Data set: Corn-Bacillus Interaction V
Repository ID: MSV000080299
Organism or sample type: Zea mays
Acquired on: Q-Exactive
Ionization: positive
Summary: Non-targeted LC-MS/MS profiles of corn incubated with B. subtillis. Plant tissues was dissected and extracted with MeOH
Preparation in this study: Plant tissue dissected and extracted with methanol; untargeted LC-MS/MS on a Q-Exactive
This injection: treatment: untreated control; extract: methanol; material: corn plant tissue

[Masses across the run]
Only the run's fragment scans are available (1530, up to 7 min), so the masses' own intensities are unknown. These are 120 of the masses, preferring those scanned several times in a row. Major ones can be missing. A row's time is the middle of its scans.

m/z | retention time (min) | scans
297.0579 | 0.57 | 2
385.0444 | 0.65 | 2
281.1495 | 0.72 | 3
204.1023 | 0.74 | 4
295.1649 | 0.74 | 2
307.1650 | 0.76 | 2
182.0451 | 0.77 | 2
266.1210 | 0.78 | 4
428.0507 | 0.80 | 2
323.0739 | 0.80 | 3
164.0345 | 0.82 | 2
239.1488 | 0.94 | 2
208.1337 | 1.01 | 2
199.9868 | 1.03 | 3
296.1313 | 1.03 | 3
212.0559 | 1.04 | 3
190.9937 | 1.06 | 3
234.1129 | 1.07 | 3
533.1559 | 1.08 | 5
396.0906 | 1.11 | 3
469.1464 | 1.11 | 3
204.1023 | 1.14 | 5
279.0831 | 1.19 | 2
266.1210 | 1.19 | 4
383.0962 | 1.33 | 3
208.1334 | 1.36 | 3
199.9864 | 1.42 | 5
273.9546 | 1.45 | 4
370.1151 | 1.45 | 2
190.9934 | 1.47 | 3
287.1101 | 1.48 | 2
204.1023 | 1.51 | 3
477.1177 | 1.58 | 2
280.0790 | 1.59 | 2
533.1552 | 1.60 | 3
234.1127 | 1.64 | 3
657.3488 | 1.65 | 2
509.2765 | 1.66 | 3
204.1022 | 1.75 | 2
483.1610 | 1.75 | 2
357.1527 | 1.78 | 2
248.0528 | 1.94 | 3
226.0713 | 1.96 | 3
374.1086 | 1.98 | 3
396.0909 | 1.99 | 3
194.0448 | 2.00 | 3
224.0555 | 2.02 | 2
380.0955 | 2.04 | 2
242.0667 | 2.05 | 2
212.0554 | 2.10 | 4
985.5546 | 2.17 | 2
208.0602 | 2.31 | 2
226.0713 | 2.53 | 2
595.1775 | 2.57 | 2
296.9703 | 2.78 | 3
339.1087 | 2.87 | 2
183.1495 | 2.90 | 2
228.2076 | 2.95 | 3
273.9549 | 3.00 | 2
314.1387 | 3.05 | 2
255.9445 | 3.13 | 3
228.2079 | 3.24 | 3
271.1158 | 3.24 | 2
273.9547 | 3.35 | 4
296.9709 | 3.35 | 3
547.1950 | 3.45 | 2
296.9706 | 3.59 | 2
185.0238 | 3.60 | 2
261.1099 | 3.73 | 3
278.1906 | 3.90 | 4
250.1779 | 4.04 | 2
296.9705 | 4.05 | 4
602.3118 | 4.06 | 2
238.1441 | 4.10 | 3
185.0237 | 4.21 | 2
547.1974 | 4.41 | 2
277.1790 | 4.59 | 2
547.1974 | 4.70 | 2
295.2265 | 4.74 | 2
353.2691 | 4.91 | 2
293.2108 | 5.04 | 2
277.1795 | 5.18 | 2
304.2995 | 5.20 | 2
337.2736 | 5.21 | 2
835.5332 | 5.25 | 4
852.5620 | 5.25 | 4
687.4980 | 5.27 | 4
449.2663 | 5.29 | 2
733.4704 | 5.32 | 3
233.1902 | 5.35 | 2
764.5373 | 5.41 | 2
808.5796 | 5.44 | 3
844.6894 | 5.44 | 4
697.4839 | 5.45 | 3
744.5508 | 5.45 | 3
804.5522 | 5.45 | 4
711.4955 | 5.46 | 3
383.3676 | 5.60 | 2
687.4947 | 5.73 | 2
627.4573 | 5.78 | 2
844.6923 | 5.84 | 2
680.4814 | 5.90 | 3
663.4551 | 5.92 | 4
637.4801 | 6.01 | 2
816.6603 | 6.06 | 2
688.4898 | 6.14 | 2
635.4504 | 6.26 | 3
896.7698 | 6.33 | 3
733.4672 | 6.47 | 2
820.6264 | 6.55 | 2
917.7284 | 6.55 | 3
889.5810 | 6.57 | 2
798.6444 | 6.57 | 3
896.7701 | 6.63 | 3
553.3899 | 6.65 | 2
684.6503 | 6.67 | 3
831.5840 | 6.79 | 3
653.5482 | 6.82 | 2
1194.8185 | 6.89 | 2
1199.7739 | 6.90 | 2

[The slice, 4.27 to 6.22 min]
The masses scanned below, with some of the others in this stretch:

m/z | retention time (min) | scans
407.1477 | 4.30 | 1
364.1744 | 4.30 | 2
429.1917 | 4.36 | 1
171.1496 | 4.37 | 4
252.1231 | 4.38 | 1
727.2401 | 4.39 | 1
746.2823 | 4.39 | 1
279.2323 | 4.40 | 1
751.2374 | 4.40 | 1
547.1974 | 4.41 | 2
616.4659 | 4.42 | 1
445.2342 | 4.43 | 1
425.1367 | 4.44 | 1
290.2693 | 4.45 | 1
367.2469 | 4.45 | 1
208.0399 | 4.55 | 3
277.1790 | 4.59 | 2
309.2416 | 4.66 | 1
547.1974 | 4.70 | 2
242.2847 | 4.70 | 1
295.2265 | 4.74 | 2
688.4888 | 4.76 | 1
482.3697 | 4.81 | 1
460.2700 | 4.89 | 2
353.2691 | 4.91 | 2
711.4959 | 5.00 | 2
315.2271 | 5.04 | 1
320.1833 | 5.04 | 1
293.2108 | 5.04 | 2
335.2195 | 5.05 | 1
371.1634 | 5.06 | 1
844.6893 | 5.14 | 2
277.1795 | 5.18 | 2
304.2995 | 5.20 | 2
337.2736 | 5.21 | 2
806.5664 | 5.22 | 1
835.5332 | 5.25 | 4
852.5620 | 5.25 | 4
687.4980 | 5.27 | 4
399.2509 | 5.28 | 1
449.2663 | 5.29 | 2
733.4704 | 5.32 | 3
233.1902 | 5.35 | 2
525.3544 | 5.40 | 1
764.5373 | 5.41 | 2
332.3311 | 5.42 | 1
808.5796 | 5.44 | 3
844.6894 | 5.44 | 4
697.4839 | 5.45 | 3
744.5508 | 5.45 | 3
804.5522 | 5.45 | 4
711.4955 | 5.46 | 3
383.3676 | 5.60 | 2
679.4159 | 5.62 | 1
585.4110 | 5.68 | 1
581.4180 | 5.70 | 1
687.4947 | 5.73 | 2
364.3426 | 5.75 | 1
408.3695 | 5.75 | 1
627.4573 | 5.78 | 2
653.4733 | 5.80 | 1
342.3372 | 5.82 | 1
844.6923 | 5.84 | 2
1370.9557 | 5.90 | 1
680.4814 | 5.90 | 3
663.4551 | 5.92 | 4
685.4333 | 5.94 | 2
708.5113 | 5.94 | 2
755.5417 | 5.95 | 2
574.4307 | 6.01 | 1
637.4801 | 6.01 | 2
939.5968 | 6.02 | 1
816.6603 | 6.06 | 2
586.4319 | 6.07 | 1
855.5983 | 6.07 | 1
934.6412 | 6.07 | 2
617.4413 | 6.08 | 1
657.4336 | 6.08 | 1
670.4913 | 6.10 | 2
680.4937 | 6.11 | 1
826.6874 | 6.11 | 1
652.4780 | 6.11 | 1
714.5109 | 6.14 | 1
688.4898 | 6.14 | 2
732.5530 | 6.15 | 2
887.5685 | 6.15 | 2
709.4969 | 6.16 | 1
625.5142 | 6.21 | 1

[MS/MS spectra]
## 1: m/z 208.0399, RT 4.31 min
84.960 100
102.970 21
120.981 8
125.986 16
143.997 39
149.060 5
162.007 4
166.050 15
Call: Likely calcium adduct ion: CaC7H10N3O2+.

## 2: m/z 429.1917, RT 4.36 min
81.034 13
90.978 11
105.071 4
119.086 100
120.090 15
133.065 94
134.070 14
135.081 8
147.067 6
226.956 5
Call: Ion formula probably C24H29O7+.
Fragment ions:
  81.034 = C5H5O+
  105.071 = C8H9+
  119.086 = C9H11+
  133.065 = C9H9O+
  135.081 = C9H11O+

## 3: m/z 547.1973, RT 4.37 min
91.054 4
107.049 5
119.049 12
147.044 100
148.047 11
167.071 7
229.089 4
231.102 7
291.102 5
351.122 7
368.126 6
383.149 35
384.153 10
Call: Ion C31H31O9+, likely [M+H]+ of C31H30O9; structure open.
Fragment ions:
  91.054 = C7H7+
  107.049 = C7H7O+
  119.049 = C8H7O+
  147.044 = C9H7O2+
  167.071 = C9H11O3+
  231.102 = C14H15O3+
  291.102 = C19H15O3+
  351.122 = C21H19O5+
  383.149 = C22H23O6+

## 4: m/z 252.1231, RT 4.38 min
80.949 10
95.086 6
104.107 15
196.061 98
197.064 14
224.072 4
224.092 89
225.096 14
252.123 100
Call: Likely CCOC(=O)c1cc(C(=O)OCC)c(C)nc1C (C13H17NO4, [M+H]+).
Candidates for C13H17NO4 [M+H]+, with the chance of each:
  CCOC(=O)c1cc(C(=O)OCC)c(C)nc1C: 0.74
  other: 0.26
Fragment ions:
  95.086 = C7H11+
  104.107 = C5H14NO+
  196.061 = C9H10NO4+
  224.092 = C11H14NO4+
  252.123 = C13H18NO4+ (precursor)

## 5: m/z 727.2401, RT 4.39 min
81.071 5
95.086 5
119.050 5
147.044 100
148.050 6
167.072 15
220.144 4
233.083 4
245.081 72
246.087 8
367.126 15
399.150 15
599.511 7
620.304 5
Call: Ion C40H39O13+, likely [M+H]+ of C40H38O13; structure open.
Candidates for C40H38O13 [M+H]+, with the chance of each:
  COc1cc(C2OC(c3cc(OC)c(O)c(OC)c3)C(COC(=O)C=Cc3ccc(O)cc3)C2COC(=O)C=Cc2ccc(O)cc2)cc(C=O)c1O: 0.10
  other: 0.90
Fragment ions:
  81.071 = C6H9+
  95.086 = C7H11+
  119.050 = C8H7O+
  147.044 = C9H7O2+
  245.081 = C14H13O4+
  367.126 = C14H23O11+

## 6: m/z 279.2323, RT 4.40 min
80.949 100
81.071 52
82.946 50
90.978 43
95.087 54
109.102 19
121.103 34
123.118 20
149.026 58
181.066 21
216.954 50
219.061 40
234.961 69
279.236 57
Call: Ion formula probably C18H31O2+. This scan alone may not settle the call. Much of the strong signal is not assigned to this ion.

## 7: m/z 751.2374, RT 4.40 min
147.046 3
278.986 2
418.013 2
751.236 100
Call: Composition C40H40NaO13+; not identified further. Another ion of the same compound would help confirm this.

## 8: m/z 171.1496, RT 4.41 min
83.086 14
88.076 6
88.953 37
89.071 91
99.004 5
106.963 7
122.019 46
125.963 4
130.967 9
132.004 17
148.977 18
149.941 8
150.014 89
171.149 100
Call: Ion formula probably C9H19N2O+. This spectrum alone may not be enough to confirm it. Much of the strong signal is not assigned to this ion.

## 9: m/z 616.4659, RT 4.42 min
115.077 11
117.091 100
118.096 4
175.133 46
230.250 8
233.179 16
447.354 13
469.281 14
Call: [M+NH4]+ of C30H62O11; probably PPG (10), CC(O)COC(C)COC(C)COC(C)COC(C)COC(C)COC(C)COC(C)COC(C)COC(C)CO or a near isomer.
Candidates for C30H62O11 [M+NH4]+, with the chance of each:
  PPG (10), CC(O)COC(C)COC(C)COC(C)COC(C)COC(C)COC(C)COC(C)COC(C)COC(C)CO: 0.45
  CC(O)COC(C)COC(C)COC(C)COC(C)COCC(C)OCC(C)OCC(C)OCC(C)OCC(C)O: 0.05
  other: 0.50
Fragment ions:
  117.091 = C6H13O2+
  175.133 = C9H19O3+
  233.179 = C15H23NO+•

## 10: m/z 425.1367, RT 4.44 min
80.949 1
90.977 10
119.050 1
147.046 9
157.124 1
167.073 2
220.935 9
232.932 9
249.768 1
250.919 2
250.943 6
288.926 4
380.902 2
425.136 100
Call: Composition C22H26KO6+; not identified further. Another ion of the same compound would help confirm this.

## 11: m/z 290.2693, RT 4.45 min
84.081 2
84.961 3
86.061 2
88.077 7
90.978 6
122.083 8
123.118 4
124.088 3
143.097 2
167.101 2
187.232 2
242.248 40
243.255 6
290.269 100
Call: Ion formula probably C16H36NO3+. This scan alone may not settle the call.
Fragment ions:
  84.081 = C5H10N+
  86.061 = C4H8NO+
  123.118 = C9H15+
  242.248 = C15H32NO+
  290.269 = C16H36NO3+ (precursor)

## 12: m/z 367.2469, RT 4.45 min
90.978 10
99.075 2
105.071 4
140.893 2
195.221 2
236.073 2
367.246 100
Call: Ion formula probably C21H35O5+. This scan alone may not settle the call.

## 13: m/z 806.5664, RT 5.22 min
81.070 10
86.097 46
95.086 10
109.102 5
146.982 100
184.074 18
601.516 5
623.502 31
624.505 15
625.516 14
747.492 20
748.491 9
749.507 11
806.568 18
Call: Ion C44H82NNaO8P+, likely [M+Na]+ of C44H82NO8P; structure open.
Fragment ions:
  81.070 = C6H9+
  86.097 = C5H12N+
  95.086 = C7H11+
  146.982 = C2H5NaO4P+
  747.492 = C41H73NaO8P+
  748.491 = C40H72NNaO8P+
  749.507 = C41H75NaO8P+
  806.568 = C44H82NNaO8P+ (precursor)

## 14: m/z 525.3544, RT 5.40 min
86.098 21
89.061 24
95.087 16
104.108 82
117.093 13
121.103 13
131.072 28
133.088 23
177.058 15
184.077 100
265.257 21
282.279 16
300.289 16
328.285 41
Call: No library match. No formula scored well. Small ions: 89.061 C4H9O2+. Commonly read as 89.061 (polyethylene glycol unit), though other structures fit.

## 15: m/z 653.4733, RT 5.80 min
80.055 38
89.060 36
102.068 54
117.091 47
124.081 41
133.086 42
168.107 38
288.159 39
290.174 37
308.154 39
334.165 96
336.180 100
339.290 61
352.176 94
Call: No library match. Tentative formulas, best first: C36H65N2O8+ 0.22. Small ions: 89.060 C4H9O2+. Commonly read as 89.060 (polyethylene glycol unit), though other structures fit.

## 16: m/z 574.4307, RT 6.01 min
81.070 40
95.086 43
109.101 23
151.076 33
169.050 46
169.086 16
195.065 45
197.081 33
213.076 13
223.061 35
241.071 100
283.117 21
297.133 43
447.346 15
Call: Ion C31H60NO8+, likely [M+NH4]+ of C31H56O8; structure open.
Fragment ions:
  81.070 = C6H9+
  95.086 = C7H11+
  109.101 = C8H13+
  151.076 = C9H11O2+
  169.050 = C8H9O4+
  169.086 = C9H13O3+
  195.065 = C10H11O4+
  197.081 = C10H13O4+
  213.076 = C10H13O5+
  223.061 = C11H11O5+
  241.071 = C11H13O6+
  283.117 = C14H19O6+
  297.133 = C15H21O6+
  447.346 = C28H47O4+

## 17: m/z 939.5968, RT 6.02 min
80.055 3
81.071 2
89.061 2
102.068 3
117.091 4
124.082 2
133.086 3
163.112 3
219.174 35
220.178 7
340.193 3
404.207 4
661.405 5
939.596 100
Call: Ion C56H84NaO10+, likely [M+Na]+ of C56H84O10; structure open.
Candidates for C56H84O10 [M+Na]+, with the chance of each:
  CC(C)(C)c1cc(CCC(=O)OCC(CO)(COC(=O)CCc2cc(C(C)(C)C)c(O)c(C(C)(C)C)c2)COC(=O)CCc2cc(C(C)(C)C)c(O)c(C(C)(C)C)c2)cc(C(C)(C)C)c1O: 0.50
  other: 0.50
Fragment ions:
  81.071 = C6H9+
  117.091 = C6H13O2+
  163.112 = C11H15O+
  219.174 = C15H23O+
  404.207 = C19H32O9+•
  661.405 = C39H58NaO7+
  939.596 = C56H84NaO10+ (precursor)

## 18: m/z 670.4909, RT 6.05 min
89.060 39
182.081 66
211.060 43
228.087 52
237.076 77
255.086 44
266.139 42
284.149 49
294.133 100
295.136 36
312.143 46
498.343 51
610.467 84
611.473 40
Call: Ion formula probably C37H68NO9+. Another ion of the same compound would help confirm this.
Fragment ions:
  182.081 = C9H12NO3+
  211.060 = C10H11O5+
  228.087 = C10H14NO5+
  237.076 = C12H13O5+
  255.086 = C12H15O6+
  266.139 = C14H20NO4+
  284.149 = C14H22NO5+
  294.133 = C15H20NO5+
  312.143 = C15H22NO6+
  498.343 = C27H48NO7+
  610.467 = C35H64NO7+

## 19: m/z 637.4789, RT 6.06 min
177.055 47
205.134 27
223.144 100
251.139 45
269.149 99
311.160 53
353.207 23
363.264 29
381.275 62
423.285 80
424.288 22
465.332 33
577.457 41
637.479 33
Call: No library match. Tentative formulas, best first: C36H65N2O7+ 0.34. Losses from the precursor: C2H4O2 to 577.457.

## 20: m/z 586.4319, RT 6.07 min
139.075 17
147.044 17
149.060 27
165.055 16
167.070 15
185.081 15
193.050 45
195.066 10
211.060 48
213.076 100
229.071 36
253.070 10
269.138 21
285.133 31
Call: Ion formula probably C32H60NO8+.
Fragment ions:
  139.075 = C8H11O2+
  147.044 = C9H7O2+
  149.060 = C9H9O2+
  165.055 = C9H9O3+
  167.070 = C9H11O3+
  185.081 = C9H13O4+
  193.050 = C10H9O4+
  195.066 = C10H11O4+
  211.060 = C10H11O5+
  213.076 = C10H13O5+
  229.071 = C10H13O6+
  253.070 = C12H13O6+
  269.138 = C14H21O5+
  285.133 = C14H21O6+

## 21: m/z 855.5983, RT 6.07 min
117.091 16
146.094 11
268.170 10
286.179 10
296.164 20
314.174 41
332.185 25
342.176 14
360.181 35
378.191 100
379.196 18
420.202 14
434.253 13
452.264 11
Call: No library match. No formula scored well.

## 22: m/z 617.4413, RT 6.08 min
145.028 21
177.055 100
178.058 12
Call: Tentatively COc1cc(C=CC(=O)OCC2COC(=O)CCCCCCCCCCCCCCCCCCCCCCCO2)ccc1O or a related isomer (C37H60O7, [M+H]+).
Candidates, with the chance of each:
  COc1cc(C=CC(=O)OCC2COC(=O)CCCCCCCCCCCCCCCCCCCCCCCO2)ccc1O as [M+H]+: 0.32
  COc1cc(C=CC(=O)OCCCCCCCCCCCCCCCCCCCCCCCC(=O)OCC(O)CO)ccc1O as [M+H-H2O]+: 0.09
  other: 0.59
Fragment ions:
  145.028 = C9H5O2+
  177.055 = C10H9O3+

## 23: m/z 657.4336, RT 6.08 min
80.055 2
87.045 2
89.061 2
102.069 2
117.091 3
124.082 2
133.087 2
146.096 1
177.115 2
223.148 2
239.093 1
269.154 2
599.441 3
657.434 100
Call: Tentatively COc1cc(C=CC(=O)OCCCCCCCCCCCCCCCCCCCCCCCC(=O)OCC(O)CO)ccc1O or a related isomer (C37H62O8, [M+Na]+). Likely class: Cinnamic acids and derivatives. Another ion of the same compound would help confirm this.
Fragment ions:
  87.045 = C4H7O2+
  117.091 = C6H13O2+
  223.148 = C17H19+
  239.093 = C12H15O5+
  269.154 = C18H21O2+
  657.434 = C37H62NaO8+ (precursor)

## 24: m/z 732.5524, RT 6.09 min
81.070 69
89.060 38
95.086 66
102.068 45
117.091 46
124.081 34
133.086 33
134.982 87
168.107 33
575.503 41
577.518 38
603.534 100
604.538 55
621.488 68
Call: Ion C40H79NO8P+, likely [M+H]+ of C40H78NO8P; structure open.
Candidates for C40H75O8P [M+NH4]+, with the chance of each:
  CCCCCC=CCC=CCCCCCCCC(=O)OC(COC(=O)CCCCCCCCCCCCCCC)COP(=O)(O)OCCC: 0.10
  CCCCCC=CCC=CCCCCCCCCCC(=O)OC(COC(=O)CCCCCCCCCCCCCCC)COP(=O)(O)OC: 0.04
  CCCCCCCCC=CCCCCCCCC(=O)OCC(COP(=O)(O)OC)OC(=O)CCCCCCCC=CCCCCCCCC: 0.04
  other: 0.82
Fragment ions:
  81.070 = C6H9+
  95.086 = C7H11+
  117.091 = C6H13O2+
  575.503 = C37H67O4+
  577.518 = C37H69O4+
  603.534 = C39H71O4+
  621.488 = C34H70O7P+

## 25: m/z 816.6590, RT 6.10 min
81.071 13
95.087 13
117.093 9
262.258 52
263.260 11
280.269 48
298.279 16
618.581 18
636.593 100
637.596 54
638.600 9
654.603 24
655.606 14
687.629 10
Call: Ion C46H90NO10+, likely [M+H]+ of C46H89NO10; structure open.
Fragment ions:
  81.071 = C6H9+
  618.581 = C40H76NO3+
  636.593 = C40H78NO4+
  637.596 = C44H77O2+
  654.603 = C40H80NO5+
  655.606 = C44H79O3+
  687.629 = C45H83O4+

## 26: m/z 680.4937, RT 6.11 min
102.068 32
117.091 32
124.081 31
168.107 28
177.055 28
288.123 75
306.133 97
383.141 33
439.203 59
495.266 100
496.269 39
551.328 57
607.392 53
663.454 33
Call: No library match. No formula scored well.

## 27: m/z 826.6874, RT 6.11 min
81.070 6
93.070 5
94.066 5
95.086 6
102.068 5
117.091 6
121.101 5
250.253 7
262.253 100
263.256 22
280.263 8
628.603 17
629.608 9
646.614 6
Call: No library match. No formula scored well. Small ions: 95.086 C7H11+, 93.070 C7H9+, 81.070 C6H9+.

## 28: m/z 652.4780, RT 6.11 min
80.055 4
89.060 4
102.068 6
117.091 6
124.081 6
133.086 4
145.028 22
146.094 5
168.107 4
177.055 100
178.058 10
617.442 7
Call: Comes out with scan 23, and the two masses fit one molecule, C37H62O8, as [M+Na]+ there and [M+NH4]+ here. Tentatively COc1cc(C=CC(=O)OCCCCCCCCCCCCCCCCCCCCCCCC(=O)OCC(O)CO)ccc1O or a related isomer (C37H62O8, [M+NH4]+).
Fragment ions:
  117.091 = C6H13O2+
  145.028 = C9H5O2+
  177.055 = C10H9O3+
  617.442 = C37H61O7+

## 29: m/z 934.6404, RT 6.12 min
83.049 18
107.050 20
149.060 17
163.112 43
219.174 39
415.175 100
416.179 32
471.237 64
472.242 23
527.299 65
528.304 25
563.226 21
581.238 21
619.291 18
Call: Elutes with scan 17, and together they fit one molecule, C56H84O10, as [M+Na]+ there and [M+NH4]+ here. Likely CC(C)(C)c1cc(CCC(=O)OCC(CO)(COC(=O)CCc2cc(C(C)(C)C)c(O)c(C(C)(C)C)c2)COC(=O)CCc2cc(C(C)(C)C)c(O)c(C(C)(C)C)c2)cc(C(C)(C)C)c1O (C56H84O10, [M+NH4]+).
Candidates for C56H84O10 [M+NH4]+, with the chance of each:
  CC(C)(C)c1cc(CCC(=O)OCC(CO)(COC(=O)CCc2cc(C(C)(C)C)c(O)c(C(C)(C)C)c2)COC(=O)CCc2cc(C(C)(C)C)c(O)c(C(C)(C)C)c2)cc(C(C)(C)C)c1O: 0.74
  other: 0.26
Fragment ions:
  83.049 = C5H7O+
  149.060 = C9H9O2+
  163.112 = C11H15O+
  219.174 = C15H23O+ (piece *Cc1cc(C(C)(C)C)c(O)c(C(C)(C)C)c1)
  415.175 = C23H27O7+
  471.237 = C27H35O7+
  527.299 = C31H43O7+
  581.238 = C32H37O10+

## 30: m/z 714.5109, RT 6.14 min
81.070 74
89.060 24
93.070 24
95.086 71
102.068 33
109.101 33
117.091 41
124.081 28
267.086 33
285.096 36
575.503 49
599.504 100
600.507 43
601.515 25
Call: Ion formula probably C39H73NO8P+.
Fragment ions:
  81.070 = C6H9+
  93.070 = C7H9+
  95.086 = C7H11+
  109.101 = C8H13+
  117.091 = C6H13O2+
  575.503 = C37H67O4+

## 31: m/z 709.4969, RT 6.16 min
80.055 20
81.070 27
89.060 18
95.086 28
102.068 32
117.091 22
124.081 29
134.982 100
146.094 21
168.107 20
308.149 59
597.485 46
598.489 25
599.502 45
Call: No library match. No formula scored well. Small ions: 95.086 C7H11+, 89.060 C4H9O2+, 81.070 C6H9+. Commonly read as 89.060 (polyethylene glycol unit), though other structures fit.

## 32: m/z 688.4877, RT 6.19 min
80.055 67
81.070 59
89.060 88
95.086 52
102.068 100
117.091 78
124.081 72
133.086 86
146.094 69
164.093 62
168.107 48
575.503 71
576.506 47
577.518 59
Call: Ion formula probably C37H71NO8P+. This scan alone may not settle the call.
Fragment ions:
  81.070 = C6H9+
  95.086 = C7H11+
  117.091 = C6H13O2+

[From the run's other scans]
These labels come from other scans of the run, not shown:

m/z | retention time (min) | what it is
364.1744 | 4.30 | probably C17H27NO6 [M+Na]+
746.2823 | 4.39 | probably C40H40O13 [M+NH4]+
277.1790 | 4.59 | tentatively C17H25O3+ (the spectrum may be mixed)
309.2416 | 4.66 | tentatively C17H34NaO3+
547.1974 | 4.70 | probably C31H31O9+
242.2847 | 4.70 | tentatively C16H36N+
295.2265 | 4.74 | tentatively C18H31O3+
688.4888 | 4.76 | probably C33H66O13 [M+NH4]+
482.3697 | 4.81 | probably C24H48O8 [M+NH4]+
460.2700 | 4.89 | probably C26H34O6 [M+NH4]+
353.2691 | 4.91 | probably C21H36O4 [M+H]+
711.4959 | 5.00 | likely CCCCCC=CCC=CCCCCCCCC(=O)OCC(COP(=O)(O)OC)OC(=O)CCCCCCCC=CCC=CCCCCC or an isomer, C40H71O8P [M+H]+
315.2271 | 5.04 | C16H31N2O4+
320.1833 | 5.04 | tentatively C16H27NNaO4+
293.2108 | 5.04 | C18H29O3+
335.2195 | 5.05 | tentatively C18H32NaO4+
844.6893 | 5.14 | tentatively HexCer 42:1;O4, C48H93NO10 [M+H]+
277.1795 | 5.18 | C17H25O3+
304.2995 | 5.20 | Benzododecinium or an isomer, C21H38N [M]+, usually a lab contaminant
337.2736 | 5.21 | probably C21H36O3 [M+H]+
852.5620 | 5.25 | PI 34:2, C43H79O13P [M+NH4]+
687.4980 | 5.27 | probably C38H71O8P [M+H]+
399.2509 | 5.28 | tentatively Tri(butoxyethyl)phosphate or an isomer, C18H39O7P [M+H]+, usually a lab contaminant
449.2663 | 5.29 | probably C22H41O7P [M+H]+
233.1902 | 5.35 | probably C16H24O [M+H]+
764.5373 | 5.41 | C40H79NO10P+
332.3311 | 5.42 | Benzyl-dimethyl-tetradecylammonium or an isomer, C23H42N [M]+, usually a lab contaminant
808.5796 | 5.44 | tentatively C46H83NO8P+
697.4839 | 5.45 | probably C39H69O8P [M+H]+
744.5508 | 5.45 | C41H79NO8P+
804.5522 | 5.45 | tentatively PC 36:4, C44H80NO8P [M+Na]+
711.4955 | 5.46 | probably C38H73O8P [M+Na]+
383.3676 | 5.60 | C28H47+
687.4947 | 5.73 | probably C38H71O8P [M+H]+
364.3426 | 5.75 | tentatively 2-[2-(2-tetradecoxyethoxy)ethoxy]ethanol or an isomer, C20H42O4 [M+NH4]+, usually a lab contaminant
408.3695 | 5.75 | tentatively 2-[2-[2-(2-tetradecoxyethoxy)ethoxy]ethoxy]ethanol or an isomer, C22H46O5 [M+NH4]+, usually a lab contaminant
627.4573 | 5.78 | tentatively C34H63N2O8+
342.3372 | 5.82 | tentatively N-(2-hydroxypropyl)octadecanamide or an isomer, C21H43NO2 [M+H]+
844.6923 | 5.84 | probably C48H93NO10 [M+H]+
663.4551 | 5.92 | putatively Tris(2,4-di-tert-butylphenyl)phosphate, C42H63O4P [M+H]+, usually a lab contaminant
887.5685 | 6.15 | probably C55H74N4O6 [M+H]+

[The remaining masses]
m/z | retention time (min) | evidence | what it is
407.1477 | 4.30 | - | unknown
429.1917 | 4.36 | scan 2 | tentatively C24H29O7+
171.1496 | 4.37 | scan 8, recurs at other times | tentatively C9H19N2O+ (the spectrum may be mixed) (perhaps background, or a peak's tail)
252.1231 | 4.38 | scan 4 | likely CCOC(=O)c1cc(C(=O)OCC)c(C)nc1C, C13H17NO4 [M+H]+
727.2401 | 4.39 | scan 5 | probably C40H38O13 [M+H]+
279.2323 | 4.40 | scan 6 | tentatively C18H31O2+ (the spectrum may be mixed)
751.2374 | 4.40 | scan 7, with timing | probably [M+Na]+ of the molecule that gives 746.2823 (C40H40O13)
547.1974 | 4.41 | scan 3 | probably C31H30O9 [M+H]+
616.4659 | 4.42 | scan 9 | likely PPG (10) or an isomer, C30H62O11 [M+NH4]+, usually a lab contaminant
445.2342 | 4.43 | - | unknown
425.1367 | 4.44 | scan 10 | probably C22H26KO6+
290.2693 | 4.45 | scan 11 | tentatively C16H36NO3+
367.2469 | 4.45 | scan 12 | tentatively C21H35O5+
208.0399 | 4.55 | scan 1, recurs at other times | probably a calcium adduct ion (perhaps background, or a peak's tail)
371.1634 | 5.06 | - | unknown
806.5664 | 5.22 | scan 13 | probably C44H82NO8P [M+Na]+
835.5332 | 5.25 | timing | probably [M+H]+ of the molecule that gives 852.5620 (PI 34:2)
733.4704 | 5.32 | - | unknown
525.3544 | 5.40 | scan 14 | unknown
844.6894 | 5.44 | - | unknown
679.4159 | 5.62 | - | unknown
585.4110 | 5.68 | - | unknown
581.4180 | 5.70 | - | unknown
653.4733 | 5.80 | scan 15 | unknown
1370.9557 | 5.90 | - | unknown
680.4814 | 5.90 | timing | probably [M+NH4]+ of the molecule that gives 663.4551 (putatively Tris(2,4-di-tert-butylphenyl)phosphate), usually a lab contaminant
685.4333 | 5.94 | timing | probably [M+Na]+ of the molecule that gives 663.4551 (putatively Tris(2,4-di-tert-butylphenyl)phosphate), usually a lab contaminant
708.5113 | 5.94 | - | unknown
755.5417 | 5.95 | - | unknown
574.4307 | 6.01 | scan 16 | probably C31H56O8 [M+NH4]+
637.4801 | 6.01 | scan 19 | unknown
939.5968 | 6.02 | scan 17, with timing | probably [M+Na]+ of the molecule that gives 934.6412 (C56H84O10), usually a lab contaminant
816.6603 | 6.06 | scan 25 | probably C46H89NO10 [M+H]+
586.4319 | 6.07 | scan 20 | tentatively C32H60NO8+
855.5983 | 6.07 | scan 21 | unknown
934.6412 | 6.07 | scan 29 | likely CC(C)(C)c1cc(CCC(=O)OCC(CO)(COC(=O)CCc2cc(C(C)(C)C)c(O)c(C(C)(C)C)c2)COC(=O)CCc2cc(C(C)(C)C)c(O)c(C(C)(C)C)c2)cc(C(C)(C)C)c1O, C56H84O10 [M+NH4]+, usually a lab contaminant
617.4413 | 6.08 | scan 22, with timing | tentatively COc1cc(C=CC(=O)OCC2COC(=O)CCCCCCCCCCCCCCCCCCCCCCCO2)ccc1O or an isomer, C37H60O7 [M+H]+, though it may just be [M+H-H2O]+ of the molecule that gives 652.4780 (C37H62O8)
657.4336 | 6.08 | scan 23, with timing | probably [M+Na]+ of the molecule that gives 652.4780 (C37H62O8)
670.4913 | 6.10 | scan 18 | tentatively C37H68NO9+
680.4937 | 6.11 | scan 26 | unknown
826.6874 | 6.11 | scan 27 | unknown
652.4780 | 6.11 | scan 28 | tentatively COc1cc(C=CC(=O)OCCCCCCCCCCCCCCCCCCCCCCCC(=O)OCC(O)CO)ccc1O or an isomer, C37H62O8 [M+NH4]+
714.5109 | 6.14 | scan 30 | tentatively C39H73NO8P+
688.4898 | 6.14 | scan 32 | tentatively C37H71NO8P+
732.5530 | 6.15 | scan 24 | probably C40H78NO8P [M+H]+
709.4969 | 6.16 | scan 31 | unknown
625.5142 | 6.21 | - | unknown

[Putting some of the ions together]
- At 4.39 min, 2 masses probably come from one molecule, C40H40O13: 746.2823 [M+NH4]+ and 751.2374 [M+Na]+.
- At 5.25 min, 2 masses probably come from one molecule, PI 34:2 (C43H79O13P): 852.5620 [M+NH4]+ and 835.5332 [M+H]+.
- At 5.92 min, 3 masses probably come from one molecule, putatively Tris(2,4-di-tert-butylphenyl)phosphate (C42H63O4P), usually a lab contaminant: 663.4551 [M+H]+, 685.4333 [M+Na]+ and 680.4814 [M+NH4]+.
- At 6.07 min, 2 masses probably come from one molecule, likely CC(C)(C)c1cc(CCC(=O)OCC(CO)(COC(=O)CCc2cc(C(C)(C)C)c(O)c(C(C)(C)C)c2)COC(=O)CCc2cc(C(C)(C)C)c(O)c(C(C)(C)C)c2)cc(C(C)(C)C)c1O (C56H84O10), usually a lab contaminant: 934.6412 [M+NH4]+ and 939.5968 [M+Na]+.
- At 6.11 min, 2 masses probably come from one molecule, tentatively COc1cc(C=CC(=O)OCCCCCCCCCCCCCCCCCCCCCCCC(=O)OCC(O)CO)ccc1O or an isomer (C37H62O8): 652.4780 [M+NH4]+ and 657.4336 [M+Na]+.